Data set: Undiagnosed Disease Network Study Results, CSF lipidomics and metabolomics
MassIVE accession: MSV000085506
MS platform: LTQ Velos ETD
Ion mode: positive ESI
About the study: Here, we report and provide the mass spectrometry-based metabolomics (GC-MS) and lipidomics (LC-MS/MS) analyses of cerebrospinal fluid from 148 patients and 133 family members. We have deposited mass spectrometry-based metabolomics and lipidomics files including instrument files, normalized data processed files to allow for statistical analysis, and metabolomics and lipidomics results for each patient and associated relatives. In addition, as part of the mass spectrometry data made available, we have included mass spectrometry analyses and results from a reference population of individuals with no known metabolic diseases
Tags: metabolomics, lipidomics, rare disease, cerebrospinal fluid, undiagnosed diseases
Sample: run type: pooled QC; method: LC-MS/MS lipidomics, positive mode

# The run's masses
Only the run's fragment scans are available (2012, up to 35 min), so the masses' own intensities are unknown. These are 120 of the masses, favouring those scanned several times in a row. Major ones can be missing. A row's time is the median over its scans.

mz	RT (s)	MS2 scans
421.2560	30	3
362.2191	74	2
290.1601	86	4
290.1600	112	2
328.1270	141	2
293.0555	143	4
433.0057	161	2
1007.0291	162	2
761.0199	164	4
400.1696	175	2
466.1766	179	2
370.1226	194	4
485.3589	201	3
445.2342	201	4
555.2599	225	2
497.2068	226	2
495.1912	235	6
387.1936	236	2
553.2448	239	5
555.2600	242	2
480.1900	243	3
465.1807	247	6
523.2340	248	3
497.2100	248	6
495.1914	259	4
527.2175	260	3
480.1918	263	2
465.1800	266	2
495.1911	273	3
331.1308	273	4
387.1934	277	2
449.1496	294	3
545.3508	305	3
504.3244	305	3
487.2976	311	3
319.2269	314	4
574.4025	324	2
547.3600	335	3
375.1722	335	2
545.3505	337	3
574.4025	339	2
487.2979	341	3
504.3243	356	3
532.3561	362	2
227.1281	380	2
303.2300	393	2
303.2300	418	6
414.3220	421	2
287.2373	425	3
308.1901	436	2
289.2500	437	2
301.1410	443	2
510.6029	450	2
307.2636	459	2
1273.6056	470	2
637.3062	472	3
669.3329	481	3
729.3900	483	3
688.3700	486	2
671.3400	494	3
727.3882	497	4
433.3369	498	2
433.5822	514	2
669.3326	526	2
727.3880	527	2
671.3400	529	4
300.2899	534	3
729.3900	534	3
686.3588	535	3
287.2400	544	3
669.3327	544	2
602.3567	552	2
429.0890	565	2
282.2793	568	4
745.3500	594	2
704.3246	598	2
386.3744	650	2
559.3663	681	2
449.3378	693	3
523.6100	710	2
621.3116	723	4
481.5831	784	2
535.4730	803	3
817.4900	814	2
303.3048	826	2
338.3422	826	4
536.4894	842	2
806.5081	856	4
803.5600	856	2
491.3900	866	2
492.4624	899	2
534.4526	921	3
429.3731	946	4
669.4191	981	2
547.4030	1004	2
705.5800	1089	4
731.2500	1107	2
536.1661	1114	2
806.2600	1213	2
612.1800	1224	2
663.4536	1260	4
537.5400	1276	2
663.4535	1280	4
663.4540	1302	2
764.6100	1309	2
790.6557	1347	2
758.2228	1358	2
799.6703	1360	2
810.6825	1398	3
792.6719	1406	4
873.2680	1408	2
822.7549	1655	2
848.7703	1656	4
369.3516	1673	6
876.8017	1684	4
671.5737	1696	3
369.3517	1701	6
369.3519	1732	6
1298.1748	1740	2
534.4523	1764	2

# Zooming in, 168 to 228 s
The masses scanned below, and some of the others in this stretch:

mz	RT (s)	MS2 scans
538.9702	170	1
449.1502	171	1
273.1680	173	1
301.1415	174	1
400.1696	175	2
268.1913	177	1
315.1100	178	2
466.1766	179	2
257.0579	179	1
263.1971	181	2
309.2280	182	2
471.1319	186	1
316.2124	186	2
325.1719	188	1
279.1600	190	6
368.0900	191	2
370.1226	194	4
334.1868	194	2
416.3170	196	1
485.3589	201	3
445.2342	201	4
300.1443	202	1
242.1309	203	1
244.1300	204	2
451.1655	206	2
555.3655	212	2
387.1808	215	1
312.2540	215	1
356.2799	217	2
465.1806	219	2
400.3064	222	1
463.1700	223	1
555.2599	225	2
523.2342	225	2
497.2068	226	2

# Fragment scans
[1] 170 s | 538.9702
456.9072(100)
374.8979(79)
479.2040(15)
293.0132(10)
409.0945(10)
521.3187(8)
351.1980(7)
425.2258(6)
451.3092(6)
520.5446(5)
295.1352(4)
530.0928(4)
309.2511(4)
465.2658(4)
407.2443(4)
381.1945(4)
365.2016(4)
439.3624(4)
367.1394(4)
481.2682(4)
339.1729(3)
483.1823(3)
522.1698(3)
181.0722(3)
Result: Reads as inorganic or metal-containing ion. A better scan would help confirm this. Confidence 0.78.

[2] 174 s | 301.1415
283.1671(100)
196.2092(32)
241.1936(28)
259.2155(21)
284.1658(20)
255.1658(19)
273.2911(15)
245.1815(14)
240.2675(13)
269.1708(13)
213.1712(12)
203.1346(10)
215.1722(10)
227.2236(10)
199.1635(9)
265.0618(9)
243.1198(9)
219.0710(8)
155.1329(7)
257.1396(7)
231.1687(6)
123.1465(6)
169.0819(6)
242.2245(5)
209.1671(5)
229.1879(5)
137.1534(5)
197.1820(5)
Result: Composition C16H22NaO4+; not identified further. Another ion of the same compound would help confirm this.

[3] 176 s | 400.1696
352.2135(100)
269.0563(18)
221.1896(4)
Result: Composition C21H26N3O3S+; not identified further. A better scan would help confirm this. Much of the strong signal is not assigned to this ion.

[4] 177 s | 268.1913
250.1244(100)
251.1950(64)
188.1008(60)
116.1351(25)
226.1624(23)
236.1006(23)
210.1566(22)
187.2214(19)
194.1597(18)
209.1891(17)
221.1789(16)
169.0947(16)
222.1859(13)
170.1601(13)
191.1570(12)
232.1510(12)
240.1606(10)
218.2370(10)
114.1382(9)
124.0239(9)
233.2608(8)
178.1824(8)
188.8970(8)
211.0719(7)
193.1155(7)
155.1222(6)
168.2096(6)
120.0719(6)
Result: Best ion formula, uncertain: C15H26NO3+.

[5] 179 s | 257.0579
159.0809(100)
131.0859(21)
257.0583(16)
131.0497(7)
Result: Mass differences fit H3PO4 to 159.0809. Formula candidates: C11H14O5P+, score 0.53; C12H14ClO4+, score 0.37; C13H14KO3+, score 0.10. Top candidate: [M+H]+ of C11H13O5P. Under C11H14O5P+: fragment formulas: 159.0809 C11H11O+, 131.0859 C10H11+, 131.0497 C9H7O+. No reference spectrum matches.

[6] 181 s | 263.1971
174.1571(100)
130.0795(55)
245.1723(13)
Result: Composition C12H27N2O4+; not identified further. A better scan would help confirm this.

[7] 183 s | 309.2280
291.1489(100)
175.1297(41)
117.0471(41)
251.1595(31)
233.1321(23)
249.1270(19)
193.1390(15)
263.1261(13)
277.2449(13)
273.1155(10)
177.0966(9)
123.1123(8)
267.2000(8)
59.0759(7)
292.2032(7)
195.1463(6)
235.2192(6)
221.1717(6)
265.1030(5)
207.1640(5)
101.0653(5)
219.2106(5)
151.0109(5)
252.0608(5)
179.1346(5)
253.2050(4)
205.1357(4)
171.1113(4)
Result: Best ion formula, uncertain: C15H33O6+. A better scan would help confirm this. Much of the strong signal is not assigned to this ion.

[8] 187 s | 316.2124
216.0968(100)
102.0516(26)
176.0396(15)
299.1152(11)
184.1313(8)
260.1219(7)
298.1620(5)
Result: Composition C16H30NO5+; not identified further. A better scan would help confirm this. Much of the strong signal is not assigned to this ion.

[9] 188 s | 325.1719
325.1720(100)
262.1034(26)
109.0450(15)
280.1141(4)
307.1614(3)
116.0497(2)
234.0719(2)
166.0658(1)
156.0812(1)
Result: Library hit: Citalopram; C20H21FN2O; [M+H]+; c1cc(C#N)cc2c1C(CCCN(C)C)(c1ccc(F)cc1)OC2. (Benzenoids > Benzene and substituted derivatives).
Assigned peaks: 325.1720: C20H22FN2O+ (precursor) | 307.1614: C20H20FN2+ loss of H2O | 280.1141: C18H15FNO+ loss of C2H7N | 262.1034: C18H13FN+ | 156.0812: C11H10N+ | 116.0497: C8H6N+ | 109.0450: C7H6F+ fluorobenzyl

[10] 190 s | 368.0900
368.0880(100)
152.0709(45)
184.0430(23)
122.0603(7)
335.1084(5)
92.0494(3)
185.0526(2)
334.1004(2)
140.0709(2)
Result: Fragments with one fitting formula: 152.0709 C8H10NO2+, 122.0603 C7H8NO+, 92.0494 C6H6N+. No formula scored well. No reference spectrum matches.

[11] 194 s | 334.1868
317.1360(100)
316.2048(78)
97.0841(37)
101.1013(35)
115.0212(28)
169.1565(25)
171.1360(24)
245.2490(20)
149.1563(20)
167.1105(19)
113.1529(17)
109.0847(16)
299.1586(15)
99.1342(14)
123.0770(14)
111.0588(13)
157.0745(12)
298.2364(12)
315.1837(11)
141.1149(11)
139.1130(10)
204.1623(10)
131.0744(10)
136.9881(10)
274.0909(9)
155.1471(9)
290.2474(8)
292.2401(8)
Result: Best ion formula, uncertain: C15H28NO7+. A better scan would help confirm this. Much of the strong signal is not assigned to this ion.

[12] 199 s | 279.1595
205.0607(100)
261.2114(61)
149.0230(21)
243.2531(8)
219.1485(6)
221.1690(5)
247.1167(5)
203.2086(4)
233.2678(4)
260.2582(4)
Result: Composition C16H23O4+; not identified further. A better scan would help confirm this. Much of the strong signal is not assigned to this ion.

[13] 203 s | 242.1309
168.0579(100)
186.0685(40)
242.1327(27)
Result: Best structure, with high confidence: threo-Dihydrobupropion, CC(NC(C)(C)C)C(O)c1cccc(Cl)c1 (C13H20ClNO, [M+H]+). Confidence 0.97. Likely class: Benzene and substituted derivatives.
Structure candidates for C13H20ClNO [M+H]+, most likely first: threo-Dihydrobupropion, CC(NC(C)(C)C)C(O)c1cccc(Cl)c1 (97%) | not listed (3%)
Assigned peaks: 242.1327: C13H21ClNO+ (precursor) | 186.0685: C9H13ClNO+ loss of C4H8 | 168.0579: C9H11ClN+ loss of C4H10O

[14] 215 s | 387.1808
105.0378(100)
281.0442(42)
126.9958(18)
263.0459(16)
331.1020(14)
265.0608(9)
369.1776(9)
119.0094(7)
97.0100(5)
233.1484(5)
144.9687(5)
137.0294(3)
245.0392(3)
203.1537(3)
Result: Best ion formula, uncertain: C22H27O6+. A better scan would help confirm this. Much of the strong signal is not assigned to this ion.

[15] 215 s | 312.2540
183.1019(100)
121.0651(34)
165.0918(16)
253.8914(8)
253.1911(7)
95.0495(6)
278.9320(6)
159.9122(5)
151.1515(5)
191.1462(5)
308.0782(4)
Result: [M+NH4]+ of C18H30O3; a weak lead is NP-40, CC(C)(C)CC(C)(C)c1ccc(OCCOCCO)cc1 or something close to it. Confidence 0.51.
Structure candidates for C18H30O3 [M+NH4]+, most likely first: NP-40, CC(C)(C)CC(C)(C)c1ccc(OCCOCCO)cc1 (44%) | not listed (56%)
Assigned peaks: 183.1019: C10H15O3+ | 165.0918: C10H13O2+ | 121.0651: C8H9O+ | 95.0495: C6H7O+

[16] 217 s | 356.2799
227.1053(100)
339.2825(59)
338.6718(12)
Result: Best ion formula, uncertain: C20H38NO4+. A better scan would help confirm this. Much of the strong signal is not assigned to this ion.

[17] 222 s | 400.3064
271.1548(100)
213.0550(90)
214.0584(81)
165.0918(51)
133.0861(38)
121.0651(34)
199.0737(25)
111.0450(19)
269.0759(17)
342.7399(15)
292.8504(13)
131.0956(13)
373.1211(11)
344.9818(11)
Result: Tentatively Triton X-45(n=4), CC(C)(C)CC(C)(C)c1ccc(OCCOCCOCCOCCO)cc1 (C22H38O5, [M+NH4]+).

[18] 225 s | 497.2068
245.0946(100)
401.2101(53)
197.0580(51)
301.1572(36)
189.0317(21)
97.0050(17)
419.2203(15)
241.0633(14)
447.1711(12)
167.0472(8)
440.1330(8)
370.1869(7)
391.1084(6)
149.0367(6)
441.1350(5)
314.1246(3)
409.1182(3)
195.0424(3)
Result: Best ion formula, uncertain: C21H39O9P2+. Confidence 0.51.
Assigned peaks: 447.1711: C20H33O7P2+ | 401.2101: C20H34O6P+ loss of CH5O3P | 301.1572: C15H26O4P+ | 245.0946: C11H18O4P+ | 241.0633: C11H14O4P+ | 197.0580: C6H14O5P+ | 189.0317: C7H10O4P+ | 167.0472: C5H12O4P+ | 149.0367: C5H10O3P+ | 97.0050: CH6O3P+

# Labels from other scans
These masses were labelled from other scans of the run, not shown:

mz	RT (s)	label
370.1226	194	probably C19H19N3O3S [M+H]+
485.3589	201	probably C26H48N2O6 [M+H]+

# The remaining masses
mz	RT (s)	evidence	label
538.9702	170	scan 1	probably an inorganic or metal-containing ion
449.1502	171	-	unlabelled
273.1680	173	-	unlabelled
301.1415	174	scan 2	probably C16H22NaO4+
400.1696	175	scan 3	probably C21H26N3O3S+ (the spectrum may be mixed)
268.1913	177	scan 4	tentatively C15H26NO3+
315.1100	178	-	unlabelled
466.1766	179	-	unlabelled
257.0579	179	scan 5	unlabelled
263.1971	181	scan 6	probably C12H27N2O4+
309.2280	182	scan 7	tentatively C15H33O6+ (the spectrum may be mixed)
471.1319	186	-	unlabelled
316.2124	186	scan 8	probably C16H30NO5+ (the spectrum may be mixed)
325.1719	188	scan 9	putatively Citalopram, C20H21FN2O [M+H]+
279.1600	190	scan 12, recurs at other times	probably C16H23O4+ (the spectrum may be mixed) (perhaps background, or a peak's tail)
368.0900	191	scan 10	unlabelled
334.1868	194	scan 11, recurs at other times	tentatively C15H28NO7+ (the spectrum may be mixed) (perhaps background, or a peak's tail)
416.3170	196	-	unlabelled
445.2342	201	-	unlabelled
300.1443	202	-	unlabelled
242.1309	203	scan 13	threo-Dihydrobupropion, C13H20ClNO [M+H]+
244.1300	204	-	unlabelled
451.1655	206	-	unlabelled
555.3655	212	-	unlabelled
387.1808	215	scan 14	tentatively C22H27O6+ (the spectrum may be mixed)
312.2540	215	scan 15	tentatively NP-40 or an isomer, C18H30O3 [M+NH4]+, usually a lab contaminant
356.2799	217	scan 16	tentatively C20H38NO4+ (the spectrum may be mixed)
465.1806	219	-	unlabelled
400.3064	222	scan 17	tentatively Triton X-45(n=4), C22H38O5 [M+NH4]+, usually a lab contaminant
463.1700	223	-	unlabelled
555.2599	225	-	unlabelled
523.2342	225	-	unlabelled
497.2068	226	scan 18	tentatively C21H39O9P2+